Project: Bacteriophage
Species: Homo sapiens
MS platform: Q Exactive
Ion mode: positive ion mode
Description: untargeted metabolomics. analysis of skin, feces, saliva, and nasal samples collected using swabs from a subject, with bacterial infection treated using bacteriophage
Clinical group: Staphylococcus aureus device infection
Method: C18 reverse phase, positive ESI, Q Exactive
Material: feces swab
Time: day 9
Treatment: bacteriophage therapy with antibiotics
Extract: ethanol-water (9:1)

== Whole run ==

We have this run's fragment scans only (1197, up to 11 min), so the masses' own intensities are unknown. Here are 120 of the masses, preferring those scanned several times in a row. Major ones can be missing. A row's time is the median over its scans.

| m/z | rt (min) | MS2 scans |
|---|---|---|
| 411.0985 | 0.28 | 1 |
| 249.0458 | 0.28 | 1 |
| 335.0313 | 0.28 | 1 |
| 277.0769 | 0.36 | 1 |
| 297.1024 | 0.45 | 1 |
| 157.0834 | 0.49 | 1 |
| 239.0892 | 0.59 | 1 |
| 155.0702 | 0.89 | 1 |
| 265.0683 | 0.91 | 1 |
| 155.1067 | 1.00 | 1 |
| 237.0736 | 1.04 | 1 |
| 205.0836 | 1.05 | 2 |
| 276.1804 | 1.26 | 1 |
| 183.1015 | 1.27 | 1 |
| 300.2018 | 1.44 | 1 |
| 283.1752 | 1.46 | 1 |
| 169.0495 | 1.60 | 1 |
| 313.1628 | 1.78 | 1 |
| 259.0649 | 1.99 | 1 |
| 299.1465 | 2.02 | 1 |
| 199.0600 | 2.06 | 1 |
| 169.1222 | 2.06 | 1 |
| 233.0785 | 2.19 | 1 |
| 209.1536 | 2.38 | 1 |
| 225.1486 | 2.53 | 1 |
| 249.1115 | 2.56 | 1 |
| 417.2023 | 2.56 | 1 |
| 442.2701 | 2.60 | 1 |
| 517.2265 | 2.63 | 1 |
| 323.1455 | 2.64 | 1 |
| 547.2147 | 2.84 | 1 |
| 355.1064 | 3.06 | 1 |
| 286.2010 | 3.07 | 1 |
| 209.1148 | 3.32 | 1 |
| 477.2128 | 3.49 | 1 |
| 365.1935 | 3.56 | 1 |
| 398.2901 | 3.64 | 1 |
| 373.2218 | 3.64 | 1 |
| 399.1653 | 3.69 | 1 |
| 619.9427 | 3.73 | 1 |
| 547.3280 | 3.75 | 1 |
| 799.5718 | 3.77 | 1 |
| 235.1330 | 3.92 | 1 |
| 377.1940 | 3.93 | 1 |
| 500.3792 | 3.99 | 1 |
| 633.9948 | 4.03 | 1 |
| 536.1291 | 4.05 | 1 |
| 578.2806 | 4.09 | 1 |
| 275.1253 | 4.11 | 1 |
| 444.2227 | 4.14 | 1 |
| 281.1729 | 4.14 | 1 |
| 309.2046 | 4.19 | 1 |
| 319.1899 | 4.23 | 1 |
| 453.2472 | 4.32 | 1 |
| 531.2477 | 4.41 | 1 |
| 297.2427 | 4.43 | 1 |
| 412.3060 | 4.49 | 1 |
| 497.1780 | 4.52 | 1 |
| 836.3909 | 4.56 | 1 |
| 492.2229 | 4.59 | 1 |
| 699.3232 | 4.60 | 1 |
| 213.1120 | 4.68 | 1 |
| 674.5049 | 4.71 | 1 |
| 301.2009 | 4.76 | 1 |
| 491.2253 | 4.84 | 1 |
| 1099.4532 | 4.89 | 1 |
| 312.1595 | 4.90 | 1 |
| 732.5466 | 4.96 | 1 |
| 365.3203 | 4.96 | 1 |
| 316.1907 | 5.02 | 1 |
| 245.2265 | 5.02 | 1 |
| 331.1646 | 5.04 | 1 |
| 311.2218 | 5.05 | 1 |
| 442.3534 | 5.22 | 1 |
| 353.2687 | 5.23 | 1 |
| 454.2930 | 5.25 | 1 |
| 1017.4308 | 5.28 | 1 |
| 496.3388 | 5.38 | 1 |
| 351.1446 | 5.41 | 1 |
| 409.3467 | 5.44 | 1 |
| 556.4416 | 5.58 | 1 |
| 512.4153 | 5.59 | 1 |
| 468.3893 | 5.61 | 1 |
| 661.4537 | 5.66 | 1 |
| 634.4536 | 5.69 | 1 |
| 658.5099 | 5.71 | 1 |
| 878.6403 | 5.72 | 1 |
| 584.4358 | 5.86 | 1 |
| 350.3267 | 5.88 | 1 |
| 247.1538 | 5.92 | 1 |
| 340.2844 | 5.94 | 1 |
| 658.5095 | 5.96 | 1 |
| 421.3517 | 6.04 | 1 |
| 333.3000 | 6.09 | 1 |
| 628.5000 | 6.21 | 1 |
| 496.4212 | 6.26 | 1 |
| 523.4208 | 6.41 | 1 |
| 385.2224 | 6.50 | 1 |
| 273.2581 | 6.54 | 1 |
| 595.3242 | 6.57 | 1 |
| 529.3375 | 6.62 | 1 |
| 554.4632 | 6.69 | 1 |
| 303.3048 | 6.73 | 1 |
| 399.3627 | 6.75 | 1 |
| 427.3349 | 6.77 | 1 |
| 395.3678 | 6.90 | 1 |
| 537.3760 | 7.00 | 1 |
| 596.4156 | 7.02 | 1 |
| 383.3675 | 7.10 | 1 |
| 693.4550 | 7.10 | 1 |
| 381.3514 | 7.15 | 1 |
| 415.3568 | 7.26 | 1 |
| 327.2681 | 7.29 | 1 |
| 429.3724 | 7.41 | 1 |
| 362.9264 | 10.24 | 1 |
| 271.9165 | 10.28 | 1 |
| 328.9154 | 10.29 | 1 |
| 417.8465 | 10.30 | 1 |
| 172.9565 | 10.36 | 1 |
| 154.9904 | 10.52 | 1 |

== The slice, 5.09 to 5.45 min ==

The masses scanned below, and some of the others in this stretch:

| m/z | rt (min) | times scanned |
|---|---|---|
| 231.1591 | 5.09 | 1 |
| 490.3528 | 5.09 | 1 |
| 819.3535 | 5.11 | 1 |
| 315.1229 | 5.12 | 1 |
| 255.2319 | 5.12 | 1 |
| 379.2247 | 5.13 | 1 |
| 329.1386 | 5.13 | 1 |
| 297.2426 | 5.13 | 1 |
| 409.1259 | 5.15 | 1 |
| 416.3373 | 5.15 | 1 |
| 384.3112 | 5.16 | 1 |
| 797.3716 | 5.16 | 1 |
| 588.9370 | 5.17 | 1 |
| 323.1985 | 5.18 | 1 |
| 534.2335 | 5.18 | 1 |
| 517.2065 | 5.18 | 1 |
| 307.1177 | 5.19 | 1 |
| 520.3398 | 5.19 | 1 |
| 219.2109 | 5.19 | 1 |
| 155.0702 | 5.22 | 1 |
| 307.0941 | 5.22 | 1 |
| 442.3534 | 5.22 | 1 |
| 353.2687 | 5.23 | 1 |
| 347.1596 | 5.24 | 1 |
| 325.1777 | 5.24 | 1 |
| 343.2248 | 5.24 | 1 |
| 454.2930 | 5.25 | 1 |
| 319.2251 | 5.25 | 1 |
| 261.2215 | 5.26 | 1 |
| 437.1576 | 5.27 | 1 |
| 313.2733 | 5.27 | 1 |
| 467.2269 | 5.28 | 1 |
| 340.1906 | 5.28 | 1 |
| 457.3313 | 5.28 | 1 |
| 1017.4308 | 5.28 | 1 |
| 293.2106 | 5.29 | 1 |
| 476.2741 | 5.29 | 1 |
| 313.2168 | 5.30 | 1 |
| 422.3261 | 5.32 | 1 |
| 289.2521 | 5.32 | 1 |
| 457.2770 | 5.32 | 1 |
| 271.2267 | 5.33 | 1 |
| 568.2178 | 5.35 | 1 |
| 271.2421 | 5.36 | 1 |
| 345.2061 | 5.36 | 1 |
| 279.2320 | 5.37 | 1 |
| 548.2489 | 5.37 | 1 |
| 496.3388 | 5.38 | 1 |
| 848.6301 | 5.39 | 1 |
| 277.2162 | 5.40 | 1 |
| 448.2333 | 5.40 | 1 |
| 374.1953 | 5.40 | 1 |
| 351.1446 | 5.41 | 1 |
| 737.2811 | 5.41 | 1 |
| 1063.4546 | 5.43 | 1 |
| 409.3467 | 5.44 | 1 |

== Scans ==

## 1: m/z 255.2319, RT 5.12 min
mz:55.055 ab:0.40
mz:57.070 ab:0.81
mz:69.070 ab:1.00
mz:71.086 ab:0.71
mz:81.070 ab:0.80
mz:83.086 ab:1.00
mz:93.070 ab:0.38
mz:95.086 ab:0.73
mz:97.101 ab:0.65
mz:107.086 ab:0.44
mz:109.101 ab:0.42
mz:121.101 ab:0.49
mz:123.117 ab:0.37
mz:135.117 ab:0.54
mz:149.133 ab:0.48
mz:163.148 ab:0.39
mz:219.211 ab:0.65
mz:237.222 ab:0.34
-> The ion is C16H31O2+. Confidence 1.00. Class: Fatty Acyls.
Peaks:
  55.055 C4H7+
  57.070 C4H9+
  69.070 C5H9+
  71.086 C5H11+
  81.070 C6H9+
  83.086 C6H11+
  93.070 C7H9+
  95.086 C7H11+
  97.101 C7H13+
  107.086 C8H11+
  109.101 C8H13+
  121.101 C9H13+
  123.117 C9H15+
  135.117 C10H15+
  219.211 C16H27+ (2 H2O lost)
  237.222 C16H29O+ (H2O lost)

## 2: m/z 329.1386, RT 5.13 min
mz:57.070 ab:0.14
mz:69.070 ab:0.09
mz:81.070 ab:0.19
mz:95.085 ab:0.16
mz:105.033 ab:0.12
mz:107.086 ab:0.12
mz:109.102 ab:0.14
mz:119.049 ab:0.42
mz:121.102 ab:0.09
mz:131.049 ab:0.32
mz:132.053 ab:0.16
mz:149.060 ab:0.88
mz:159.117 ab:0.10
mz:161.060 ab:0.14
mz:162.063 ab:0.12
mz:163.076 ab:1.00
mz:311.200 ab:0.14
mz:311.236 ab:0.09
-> C19H21O5+; most likely C19H20O5 as [M+H]+. No structure assigned. Confidence 0.94.
Peaks:
  57.070 C4H9+
  69.070 C5H9+
  81.070 C6H9+
  95.085 C7H11+
  105.033 C7H5O+
  107.086 C8H11+
  109.102 C8H13+
  119.049 C8H7O+
  121.102 C9H13+
  131.049 C9H7O+
  149.060 C9H9O2+
  159.117 C12H15+
  161.060 C10H9O2+
  163.076 C10H11O2+

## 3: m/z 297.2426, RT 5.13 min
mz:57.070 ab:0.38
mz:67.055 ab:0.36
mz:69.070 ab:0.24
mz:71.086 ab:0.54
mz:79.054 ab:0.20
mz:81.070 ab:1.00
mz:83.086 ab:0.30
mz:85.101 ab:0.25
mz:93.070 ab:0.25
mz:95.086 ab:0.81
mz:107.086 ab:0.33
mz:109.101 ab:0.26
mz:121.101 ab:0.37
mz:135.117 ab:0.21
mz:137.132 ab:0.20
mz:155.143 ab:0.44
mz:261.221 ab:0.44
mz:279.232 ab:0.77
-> The ion is C18H33O3+. Confidence 1.00.
Peaks:
  57.070 C4H9+
  67.055 C5H7+
  69.070 C5H9+
  71.086 C5H11+
  79.054 C6H7+
  81.070 C6H9+
  83.086 C6H11+
  85.101 C6H13+
  93.070 C7H9+
  95.086 C7H11+
  107.086 C8H11+
  109.101 C8H13+
  121.101 C9H13+
  135.117 C10H15+
  137.132 C10H17+
  155.143 C10H19O+
  261.221 C18H29O+ (2 H2O lost)
  279.232 C18H31O2+ (H2O lost)

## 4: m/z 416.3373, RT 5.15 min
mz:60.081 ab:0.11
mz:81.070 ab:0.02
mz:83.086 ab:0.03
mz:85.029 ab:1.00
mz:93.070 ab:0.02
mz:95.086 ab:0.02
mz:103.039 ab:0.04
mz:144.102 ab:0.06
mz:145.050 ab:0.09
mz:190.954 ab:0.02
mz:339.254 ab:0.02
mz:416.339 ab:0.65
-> Fragments are those of a acylcarnitine. Mass fits CAR 16:0;O, C23H45NO5, as [M+H]+. The places of the oxygens and of any double bond are not determined.
Peaks:
  60.081 C3H10N+
  85.029 C4H5O2+
  103.039 C4H7O3+
  144.102 C7H14NO2+
  145.050 C6H9O4+
  416.339 C23H46NO5+ (precursor)

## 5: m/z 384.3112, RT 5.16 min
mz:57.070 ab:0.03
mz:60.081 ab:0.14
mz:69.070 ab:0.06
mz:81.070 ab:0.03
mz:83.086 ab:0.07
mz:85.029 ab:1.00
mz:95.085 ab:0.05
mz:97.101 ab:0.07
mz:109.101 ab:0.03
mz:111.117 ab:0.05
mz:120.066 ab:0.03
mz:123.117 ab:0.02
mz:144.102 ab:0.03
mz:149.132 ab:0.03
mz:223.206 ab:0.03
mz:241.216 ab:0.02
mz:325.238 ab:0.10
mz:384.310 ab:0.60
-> [M+H]+ of CAR 15:1, C22H41NO4 (rule-based lipid annotation).
Peaks:
  60.081 C3H10N+
  69.070 C5H9+
  83.086 C6H11+
  85.029 C4H5O2+
  95.085 C7H11+
  97.101 C7H13+
  111.117 C8H15+
  325.238 C19H33O4+ (C3H9N lost)
  384.310 C22H42NO4+ (precursor)

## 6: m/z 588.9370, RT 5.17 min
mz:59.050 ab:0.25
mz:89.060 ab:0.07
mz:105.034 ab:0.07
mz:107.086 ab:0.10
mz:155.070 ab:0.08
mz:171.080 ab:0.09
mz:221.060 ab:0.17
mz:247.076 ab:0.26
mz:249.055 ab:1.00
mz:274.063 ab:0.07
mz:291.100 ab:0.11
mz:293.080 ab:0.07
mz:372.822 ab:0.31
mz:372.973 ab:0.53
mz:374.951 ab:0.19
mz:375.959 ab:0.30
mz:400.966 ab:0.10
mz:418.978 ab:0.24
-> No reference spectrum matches. No formula scored well. Fragments with one fitting formula: 155.070 C8H11O3+, 107.086 C8H11+, 89.060 C4H9O2+, 59.050 C3H7O+.

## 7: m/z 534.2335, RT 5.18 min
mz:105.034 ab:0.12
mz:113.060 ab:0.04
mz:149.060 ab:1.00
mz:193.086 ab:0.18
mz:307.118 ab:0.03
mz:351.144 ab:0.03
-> C27H36NO10+; most likely C27H32O10 as [M+NH4]+. No structure assigned. Confidence 0.96. Class: Benzene and substituted derivatives.
Peaks:
  105.034 C7H5O+
  149.060 C9H9O2+
  193.086 C11H13O3+
Structure candidates for C27H32O10 [M+NH4]+, most likely first:
  20% O=C(CCCC(=O)OCCOCCOC(=O)c1ccccc1)OCCOCCOC(=O)c1ccccc1 (in silico)
  80% not listed

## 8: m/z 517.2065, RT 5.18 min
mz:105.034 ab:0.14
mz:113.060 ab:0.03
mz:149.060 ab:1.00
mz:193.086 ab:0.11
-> Elutes with scan 7, and together they fit one molecule, C27H32O10, as [M+NH4]+ there and [M+H]+ here. The ion is then C27H33O10+.
Peaks:
  105.034 C7H5O+
  149.060 C9H9O2+
  193.086 C11H13O3+

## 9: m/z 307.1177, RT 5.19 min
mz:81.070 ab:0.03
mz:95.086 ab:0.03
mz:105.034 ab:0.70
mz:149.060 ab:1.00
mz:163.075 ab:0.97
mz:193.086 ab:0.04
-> Best ion formula, uncertain: C16H19O6+. Confidence 0.89.
Peaks:
  105.034 C7H5O+
  149.060 C9H9O2+
  163.075 C10H11O2+

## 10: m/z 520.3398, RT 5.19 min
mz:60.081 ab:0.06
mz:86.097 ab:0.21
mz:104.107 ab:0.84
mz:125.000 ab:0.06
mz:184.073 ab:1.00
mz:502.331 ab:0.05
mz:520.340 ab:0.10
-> Level 3: LPC 18:2 | C26H50NO7P | [M+H]+.
Peaks:
  60.081 C3H10N+
  86.097 C5H12N+
  104.107 C5H14NO+
  125.000 C2H6O4P+
  184.073 C5H15NO4P+
  502.331 C26H49NO6P+ (H2O lost)
  520.340 C26H51NO7P+ (precursor)

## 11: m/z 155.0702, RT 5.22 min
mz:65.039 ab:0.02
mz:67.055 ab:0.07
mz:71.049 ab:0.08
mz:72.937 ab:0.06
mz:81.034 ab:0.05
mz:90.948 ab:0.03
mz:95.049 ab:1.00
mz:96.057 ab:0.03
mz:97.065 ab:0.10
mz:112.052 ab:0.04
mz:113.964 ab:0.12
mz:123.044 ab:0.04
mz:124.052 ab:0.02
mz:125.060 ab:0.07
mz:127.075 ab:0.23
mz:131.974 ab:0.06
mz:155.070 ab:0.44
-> Level 3: related to the [M+H]+ ion of 3,4-Dimethoxy-5-hydroxybenzaldehyde, COc1cc(C=O)cc(O)c1OC, with -CO (-27.9949 Da). Ion C8H11O3+, neutral C8H10O3. Treat the relationship as a lead only.
Peaks:
  65.039 C5H5+ (C3H6O3 lost)
  67.055 C5H7+ (C3H4O3 lost)
  95.049 C6H7O+ (C2H4O2 lost)
  123.044 C7H7O2+ (CH4O lost)
  127.075 C7H11O2+ (CO lost)
  155.070 C8H11O3+ (precursor)

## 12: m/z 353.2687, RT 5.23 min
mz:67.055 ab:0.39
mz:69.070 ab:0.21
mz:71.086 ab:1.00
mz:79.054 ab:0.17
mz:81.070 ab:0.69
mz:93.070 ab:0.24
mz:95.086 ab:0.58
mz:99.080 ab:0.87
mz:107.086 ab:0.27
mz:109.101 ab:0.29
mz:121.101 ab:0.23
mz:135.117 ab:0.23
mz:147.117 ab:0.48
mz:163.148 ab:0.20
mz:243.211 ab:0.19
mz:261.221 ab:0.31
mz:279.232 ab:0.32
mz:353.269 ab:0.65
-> The ion is C21H37O4+. Confidence 1.00.
Peaks:
  67.055 C5H7+
  69.070 C5H9+
  71.086 C5H11+
  79.054 C6H7+
  81.070 C6H9+
  93.070 C7H9+
  95.086 C7H11+
  99.080 C6H11O+
  107.086 C8H11+
  109.101 C8H13+
  121.101 C9H13+
  135.117 C10H15+
  147.117 C11H15+
  163.148 C12H19+
  243.211 C18H27+
  261.221 C18H29O+ (C3H8O3 lost)
  279.232 C18H31O2+ (C3H6O2 lost)
  353.269 C21H37O4+ (precursor)

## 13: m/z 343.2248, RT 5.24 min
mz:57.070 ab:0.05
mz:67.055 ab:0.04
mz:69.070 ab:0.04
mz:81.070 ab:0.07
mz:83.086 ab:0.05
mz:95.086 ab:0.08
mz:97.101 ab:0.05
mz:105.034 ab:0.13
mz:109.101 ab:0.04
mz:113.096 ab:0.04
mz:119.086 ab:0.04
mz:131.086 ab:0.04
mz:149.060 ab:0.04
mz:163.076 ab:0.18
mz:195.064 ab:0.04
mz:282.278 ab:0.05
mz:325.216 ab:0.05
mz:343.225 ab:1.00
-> C20H32NaO3+; most likely C20H32O3 as [M+Na]+. No structure assigned. This ion alone may not settle the call. Confidence 0.70.
Peaks:
  57.070 C4H9+
  67.055 C5H7+
  69.070 C5H9+
  81.070 C6H9+
  83.086 C6H11+
  95.086 C7H11+
  97.101 C7H13+
  105.034 C7H5O+
  109.101 C8H13+
  113.096 C7H13O+
  119.086 C9H11+
  131.086 C10H11+
  149.060 C9H9O2+
  163.076 C10H11O2+
  343.225 C20H32NaO3+ (precursor)

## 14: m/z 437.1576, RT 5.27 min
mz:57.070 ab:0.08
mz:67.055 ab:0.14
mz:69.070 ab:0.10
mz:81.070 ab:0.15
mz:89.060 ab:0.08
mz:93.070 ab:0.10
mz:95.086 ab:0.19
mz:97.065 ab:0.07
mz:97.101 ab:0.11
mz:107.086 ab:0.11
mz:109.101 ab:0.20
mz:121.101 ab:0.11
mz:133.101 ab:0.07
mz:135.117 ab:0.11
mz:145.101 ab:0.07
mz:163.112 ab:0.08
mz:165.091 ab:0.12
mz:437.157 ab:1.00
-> C23H26NaO7+; most likely C23H26O7 as [M+Na]+. No structure assigned. Confidence 0.89.
Peaks:
  57.070 C4H9+
  67.055 C5H7+
  69.070 C5H9+
  81.070 C6H9+
  89.060 C4H9O2+
  93.070 C7H9+
  95.086 C7H11+
  97.065 C6H9O+
  97.101 C7H13+
  107.086 C8H11+
  109.101 C8H13+
  121.101 C9H13+
  133.101 C10H13+
  135.117 C10H15+
  145.101 C11H13+
  163.112 C11H15O+
  165.091 C10H13O2+
  437.157 C23H26NaO7+ (precursor)

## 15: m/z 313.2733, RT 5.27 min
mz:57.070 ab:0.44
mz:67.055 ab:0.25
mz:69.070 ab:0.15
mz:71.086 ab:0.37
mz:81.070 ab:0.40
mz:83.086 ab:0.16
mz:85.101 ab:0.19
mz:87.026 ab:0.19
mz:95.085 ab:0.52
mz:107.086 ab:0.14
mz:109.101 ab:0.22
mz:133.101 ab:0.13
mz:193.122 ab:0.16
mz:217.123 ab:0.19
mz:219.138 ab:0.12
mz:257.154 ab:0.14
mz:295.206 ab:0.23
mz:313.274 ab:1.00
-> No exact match. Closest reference: MG 22:0 ([M+H-H2O]+ 397.3676), shifted by -84.0939 (-C6H12). That gives C19H37O3+. The scaffold is a hypothesis.
Peaks:
  57.070 C4H9+
  67.055 C5H7+
  69.070 C5H9+
  71.086 C5H11+
  81.070 C6H9+
  83.086 C6H11+
  85.101 C6H13+
  95.085 C7H11+
  107.086 C8H11+
  109.101 C8H13+
  133.101 C10H13+
  313.274 C19H37O3+ (precursor)

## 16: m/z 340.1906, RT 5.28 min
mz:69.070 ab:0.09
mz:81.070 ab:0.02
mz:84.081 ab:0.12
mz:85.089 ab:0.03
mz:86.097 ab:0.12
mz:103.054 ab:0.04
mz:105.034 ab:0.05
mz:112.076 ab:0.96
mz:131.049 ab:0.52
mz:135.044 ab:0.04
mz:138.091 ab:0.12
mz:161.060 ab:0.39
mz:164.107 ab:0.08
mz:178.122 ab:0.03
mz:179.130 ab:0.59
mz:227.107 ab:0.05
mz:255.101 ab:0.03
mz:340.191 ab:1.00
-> The ion is C21H26NO3+. Confidence 0.99. Class: Benzodioxoles.
Peaks:
  69.070 C5H9+
  84.081 C5H10N+
  86.097 C5H12N+
  103.054 C8H7+
  105.034 C7H5O+
  112.076 C6H10NO+
  131.049 C9H7O+
  135.044 C8H7O2+
  138.091 C8H12NO+
  161.060 C10H9O2+
  164.107 C10H14NO+
  179.130 C11H17NO+•
  227.107 C15H15O2+
  340.191 C21H26NO3+ (precursor)

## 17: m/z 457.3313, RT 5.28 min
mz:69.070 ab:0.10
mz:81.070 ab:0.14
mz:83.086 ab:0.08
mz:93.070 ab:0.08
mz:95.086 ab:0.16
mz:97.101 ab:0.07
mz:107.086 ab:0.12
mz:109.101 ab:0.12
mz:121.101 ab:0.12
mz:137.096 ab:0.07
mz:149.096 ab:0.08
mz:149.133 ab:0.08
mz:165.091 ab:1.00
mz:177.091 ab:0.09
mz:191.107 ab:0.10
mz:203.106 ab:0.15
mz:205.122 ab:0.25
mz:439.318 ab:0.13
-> The ion is C29H45O4+. Confidence 1.00. Class: Prenol lipids.
Peaks:
  69.070 C5H9+
  81.070 C6H9+
  83.086 C6H11+
  93.070 C7H9+
  95.086 C7H11+
  97.101 C7H13+
  107.086 C8H11+
  109.101 C8H13+
  121.101 C9H13+
  137.096 C9H13O+
  149.096 C10H13O+
  149.133 C11H17+
  165.091 C10H13O2+
  177.091 C11H13O2+
  191.107 C12H15O2+
  203.106 C13H15O2+
  205.122 C13H17O2+

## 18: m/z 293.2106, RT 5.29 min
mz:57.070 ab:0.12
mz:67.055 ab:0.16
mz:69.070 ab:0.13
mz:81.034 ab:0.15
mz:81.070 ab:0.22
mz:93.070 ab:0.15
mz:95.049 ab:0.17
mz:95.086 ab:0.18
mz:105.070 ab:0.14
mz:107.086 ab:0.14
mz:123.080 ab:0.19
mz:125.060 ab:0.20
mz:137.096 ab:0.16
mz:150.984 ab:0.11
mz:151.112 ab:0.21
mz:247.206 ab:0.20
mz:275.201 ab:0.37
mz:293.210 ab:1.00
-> The ion is C18H29O3+. Confidence 0.99.
Peaks:
  57.070 C4H9+
  67.055 C5H7+
  69.070 C5H9+
  81.034 C5H5O+
  81.070 C6H9+
  93.070 C7H9+
  95.049 C6H7O+
  95.086 C7H11+
  105.070 C8H9+
  107.086 C8H11+
  123.080 C8H11O+
  125.060 C7H9O2+
  137.096 C9H13O+
  151.112 C10H15O+
  247.206 C17H27O+ (CH2O2 lost)
  275.201 C18H27O2+ (H2O lost)
  293.210 C18H29O3+ (precursor)

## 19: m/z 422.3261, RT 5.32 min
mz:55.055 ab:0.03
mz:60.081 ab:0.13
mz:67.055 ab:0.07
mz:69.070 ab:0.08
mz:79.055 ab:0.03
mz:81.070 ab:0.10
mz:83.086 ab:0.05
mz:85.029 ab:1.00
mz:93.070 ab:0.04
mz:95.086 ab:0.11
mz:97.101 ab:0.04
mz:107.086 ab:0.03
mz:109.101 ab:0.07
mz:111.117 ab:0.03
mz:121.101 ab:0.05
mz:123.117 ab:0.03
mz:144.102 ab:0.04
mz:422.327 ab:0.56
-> CAR 18:3, C25H43NO4, [M+H]+; acylcarnitine by its class-specific fragments.
Peaks:
  60.081 C3H10N+
  67.055 C5H7+
  69.070 C5H9+
  81.070 C6H9+
  83.086 C6H11+
  85.029 C4H5O2+
  93.070 C7H9+
  95.086 C7H11+
  109.101 C8H13+
  121.101 C9H13+
  144.102 C7H14NO2+
  422.327 C25H44NO4+ (precursor)

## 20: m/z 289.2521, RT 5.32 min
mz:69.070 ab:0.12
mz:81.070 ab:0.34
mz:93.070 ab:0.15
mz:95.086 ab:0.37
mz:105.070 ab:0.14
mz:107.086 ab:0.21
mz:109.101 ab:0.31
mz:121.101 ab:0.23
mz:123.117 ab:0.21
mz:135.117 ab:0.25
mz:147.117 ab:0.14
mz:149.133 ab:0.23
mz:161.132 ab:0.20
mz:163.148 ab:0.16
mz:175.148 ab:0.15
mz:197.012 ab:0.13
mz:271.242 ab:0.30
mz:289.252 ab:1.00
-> Best ion formula, uncertain: C20H33O+. This scan alone may not settle the call. Confidence 0.88.
Peaks:
  69.070 C5H9+
  81.070 C6H9+
  93.070 C7H9+
  95.086 C7H11+
  105.070 C8H9+
  107.086 C8H11+
  109.101 C8H13+
  121.101 C9H13+
  123.117 C9H15+
  135.117 C10H15+
  147.117 C11H15+
  149.133 C11H17+
  161.132 C12H17+
  163.148 C12H19+
  175.148 C13H19+
  271.242 C20H31+ (H2O lost)
  289.252 C20H33O+ (precursor)

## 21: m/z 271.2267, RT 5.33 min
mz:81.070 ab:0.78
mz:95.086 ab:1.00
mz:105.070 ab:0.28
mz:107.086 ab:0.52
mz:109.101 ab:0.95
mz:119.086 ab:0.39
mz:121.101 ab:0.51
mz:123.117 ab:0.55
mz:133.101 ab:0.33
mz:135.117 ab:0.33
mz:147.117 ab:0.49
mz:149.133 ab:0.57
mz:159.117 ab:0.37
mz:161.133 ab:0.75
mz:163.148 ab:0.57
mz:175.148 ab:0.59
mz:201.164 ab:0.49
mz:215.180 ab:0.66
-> The ion is C16H31O3+. Confidence 0.98.
Peaks:
  81.070 C6H9+
  95.086 C7H11+
  105.070 C8H9+
  107.086 C8H11+
  109.101 C8H13+
  119.086 C9H11+
  121.101 C9H13+
  123.117 C9H15+
  133.101 C10H13+
  135.117 C10H15+
  147.117 C11H15+
  149.133 C11H17+
  175.148 C13H19+
  201.164 C15H21+

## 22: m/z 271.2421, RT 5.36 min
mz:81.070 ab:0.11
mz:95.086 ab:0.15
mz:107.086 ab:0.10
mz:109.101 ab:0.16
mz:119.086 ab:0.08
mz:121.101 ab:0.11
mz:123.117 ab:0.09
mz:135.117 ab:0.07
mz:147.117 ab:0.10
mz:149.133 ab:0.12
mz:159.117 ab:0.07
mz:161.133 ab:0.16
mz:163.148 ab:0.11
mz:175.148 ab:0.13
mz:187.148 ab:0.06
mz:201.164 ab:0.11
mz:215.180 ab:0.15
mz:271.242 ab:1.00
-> The ion is C20H31+. Confidence 1.00.
Peaks:
  81.070 C6H9+
  95.086 C7H11+
  107.086 C8H11+
  109.101 C8H13+
  119.086 C9H11+
  121.101 C9H13+
  123.117 C9H15+
  135.117 C10H15+
  147.117 C11H15+
  149.133 C11H17+
  159.117 C12H15+
  161.133 C12H17+
  163.148 C12H19+
  175.148 C13H19+ (C7H12 lost)
  187.148 C14H19+ (C6H12 lost)
  201.164 C15H21+ (C5H10 lost)
  215.180 C16H23+ (C4H8 lost)
  271.242 C20H31+ (precursor)

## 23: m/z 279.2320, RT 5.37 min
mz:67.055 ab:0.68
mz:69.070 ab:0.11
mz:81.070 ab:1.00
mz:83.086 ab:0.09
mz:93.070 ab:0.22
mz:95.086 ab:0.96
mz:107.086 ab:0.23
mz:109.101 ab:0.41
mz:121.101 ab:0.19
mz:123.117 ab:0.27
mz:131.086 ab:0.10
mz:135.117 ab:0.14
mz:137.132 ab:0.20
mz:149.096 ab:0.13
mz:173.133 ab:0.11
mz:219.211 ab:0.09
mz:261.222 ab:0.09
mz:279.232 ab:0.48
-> The ion is C18H31O2+. Confidence 1.00. Class: Fatty Acyls.
Peaks:
  67.055 C5H7+
  69.070 C5H9+
  81.070 C6H9+
  83.086 C6H11+
  93.070 C7H9+
  95.086 C7H11+
  107.086 C8H11+
  109.101 C8H13+
  121.101 C9H13+
  123.117 C9H15+
  131.086 C10H11+
  135.117 C10H15+
  137.132 C10H17+
  149.096 C10H13O+
  219.211 C16H27+ (C2H4O2 lost)
  261.222 C18H29O+ (H2O lost)
  279.232 C18H31O2+ (precursor)

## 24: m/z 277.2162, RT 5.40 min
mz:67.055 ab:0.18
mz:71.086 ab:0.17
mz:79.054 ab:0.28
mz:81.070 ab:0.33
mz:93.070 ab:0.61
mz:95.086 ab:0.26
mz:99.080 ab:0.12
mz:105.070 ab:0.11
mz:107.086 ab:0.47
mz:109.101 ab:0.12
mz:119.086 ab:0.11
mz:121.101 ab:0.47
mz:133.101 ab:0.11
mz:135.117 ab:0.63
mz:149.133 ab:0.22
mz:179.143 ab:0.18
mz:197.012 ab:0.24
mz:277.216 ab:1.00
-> The ion is C18H29O2+. Confidence 1.00.
Peaks:
  67.055 C5H7+
  71.086 C5H11+
  79.054 C6H7+
  81.070 C6H9+
  93.070 C7H9+
  95.086 C7H11+
  99.080 C6H11O+
  105.070 C8H9+
  107.086 C8H11+
  109.101 C8H13+
  119.086 C9H11+
  121.101 C9H13+
  133.101 C10H13+
  135.117 C10H15+
  149.133 C11H17+
  179.143 C12H19O+ (C6H10O lost)
  277.216 C18H29O2+ (precursor)

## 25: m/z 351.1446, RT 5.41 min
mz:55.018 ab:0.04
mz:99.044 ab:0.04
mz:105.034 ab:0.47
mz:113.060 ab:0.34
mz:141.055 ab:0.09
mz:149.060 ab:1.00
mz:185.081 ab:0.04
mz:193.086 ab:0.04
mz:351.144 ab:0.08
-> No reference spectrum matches. Formula candidates: C18H23O7+ 0.52. Top candidate: [M+H]+ of C18H22O7. If C18H23O7+: fragment formulas: 193.086 C11H13O3+, 185.081 C9H13O4+, 149.060 C9H9O2+, 141.055 C7H9O3+, 113.060 C6H9O2+, 105.034 C7H5O+.

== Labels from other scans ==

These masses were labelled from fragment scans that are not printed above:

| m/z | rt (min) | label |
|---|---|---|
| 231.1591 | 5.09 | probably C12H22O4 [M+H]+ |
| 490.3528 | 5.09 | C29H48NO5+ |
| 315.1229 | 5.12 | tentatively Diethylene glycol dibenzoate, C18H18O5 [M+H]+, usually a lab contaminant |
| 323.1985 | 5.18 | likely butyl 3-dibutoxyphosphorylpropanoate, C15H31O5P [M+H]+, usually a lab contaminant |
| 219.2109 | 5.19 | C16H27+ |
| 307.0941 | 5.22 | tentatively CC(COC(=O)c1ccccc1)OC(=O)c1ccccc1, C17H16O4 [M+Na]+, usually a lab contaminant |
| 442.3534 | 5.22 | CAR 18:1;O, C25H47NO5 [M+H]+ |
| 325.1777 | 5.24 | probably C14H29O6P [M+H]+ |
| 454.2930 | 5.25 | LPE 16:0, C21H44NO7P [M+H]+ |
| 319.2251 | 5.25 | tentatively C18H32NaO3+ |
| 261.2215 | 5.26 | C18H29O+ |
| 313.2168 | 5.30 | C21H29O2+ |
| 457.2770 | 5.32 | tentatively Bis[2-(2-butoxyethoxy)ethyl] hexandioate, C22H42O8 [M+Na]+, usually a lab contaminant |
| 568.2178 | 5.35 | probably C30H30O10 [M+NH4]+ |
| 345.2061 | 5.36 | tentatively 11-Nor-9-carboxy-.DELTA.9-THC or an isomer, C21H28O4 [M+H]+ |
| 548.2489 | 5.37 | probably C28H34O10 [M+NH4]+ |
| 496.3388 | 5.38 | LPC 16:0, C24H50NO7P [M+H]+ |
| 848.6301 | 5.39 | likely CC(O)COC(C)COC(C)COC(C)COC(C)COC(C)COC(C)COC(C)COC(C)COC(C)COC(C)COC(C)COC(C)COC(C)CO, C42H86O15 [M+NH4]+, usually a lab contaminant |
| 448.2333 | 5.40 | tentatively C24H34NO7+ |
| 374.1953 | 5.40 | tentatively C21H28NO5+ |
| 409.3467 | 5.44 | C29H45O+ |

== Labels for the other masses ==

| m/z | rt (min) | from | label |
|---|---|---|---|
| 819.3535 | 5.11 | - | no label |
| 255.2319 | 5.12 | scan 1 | C16H31O2+ |
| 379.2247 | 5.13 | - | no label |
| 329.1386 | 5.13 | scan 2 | probably C19H20O5 [M+H]+ |
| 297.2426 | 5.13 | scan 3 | C18H33O3+ |
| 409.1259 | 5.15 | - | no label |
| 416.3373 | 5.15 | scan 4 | CAR 16:0;O, C23H45NO5 [M+H]+ |
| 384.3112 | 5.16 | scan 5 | CAR 15:1, C22H41NO4 [M+H]+ |
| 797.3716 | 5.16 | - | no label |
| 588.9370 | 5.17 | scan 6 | no label |
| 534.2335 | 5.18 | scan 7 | probably C27H32O10 [M+NH4]+ |
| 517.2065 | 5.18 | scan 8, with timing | probably [M+H]+ of the molecule that gives 534.2335 (C27H32O10) |
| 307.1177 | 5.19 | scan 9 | tentatively C16H19O6+ |
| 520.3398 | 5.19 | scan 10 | LPC 18:2, C26H50NO7P [M+H]+ |
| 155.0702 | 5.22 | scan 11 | probably C8H10O3 [M+H]+ |
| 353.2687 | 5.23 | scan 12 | C21H37O4+ |
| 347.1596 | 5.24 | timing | probably [M+Na]+ of the molecule that gives 325.1777 (C14H29O6P) |
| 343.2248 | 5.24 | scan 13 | probably C20H32O3 [M+Na]+ |
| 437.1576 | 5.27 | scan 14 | probably C23H26O7 [M+Na]+ |
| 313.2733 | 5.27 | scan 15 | C19H37O3+ |
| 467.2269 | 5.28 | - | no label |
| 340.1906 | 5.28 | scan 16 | C21H26NO3+ |
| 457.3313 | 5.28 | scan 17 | C29H45O4+ |
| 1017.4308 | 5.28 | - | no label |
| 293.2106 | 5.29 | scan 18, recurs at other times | C18H29O3+ (perhaps background, or a peak's tail) |
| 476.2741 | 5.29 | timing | probably [M+Na]+ of the molecule that gives 454.2930 (LPE 16:0) |
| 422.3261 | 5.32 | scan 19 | CAR 18:3, C25H43NO4 [M+H]+ |
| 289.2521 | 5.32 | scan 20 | tentatively C20H33O+ |
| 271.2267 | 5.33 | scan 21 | C16H31O3+ |
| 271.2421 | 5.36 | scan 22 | C20H31+ |
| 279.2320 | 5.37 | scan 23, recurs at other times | C18H31O2+ (perhaps background, or a peak's tail) |
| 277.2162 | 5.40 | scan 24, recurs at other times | C18H29O2+ (perhaps background, or a peak's tail) |
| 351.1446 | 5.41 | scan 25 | no label |
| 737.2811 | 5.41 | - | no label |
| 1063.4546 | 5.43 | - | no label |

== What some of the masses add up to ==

- At 5.18 min, 2 masses probably come from one molecule, C27H32O10: 534.2335 [M+NH4]+ and 517.2065 [M+H]+.
- At 5.24 min, 2 masses probably come from one molecule, C14H29O6P: 325.1777 [M+H]+ and 347.1596 [M+Na]+.
- At 5.25 min, 2 masses probably come from one molecule, LPE 16:0 (C21H44NO7P): 454.2930 [M+H]+ and 476.2741 [M+Na]+.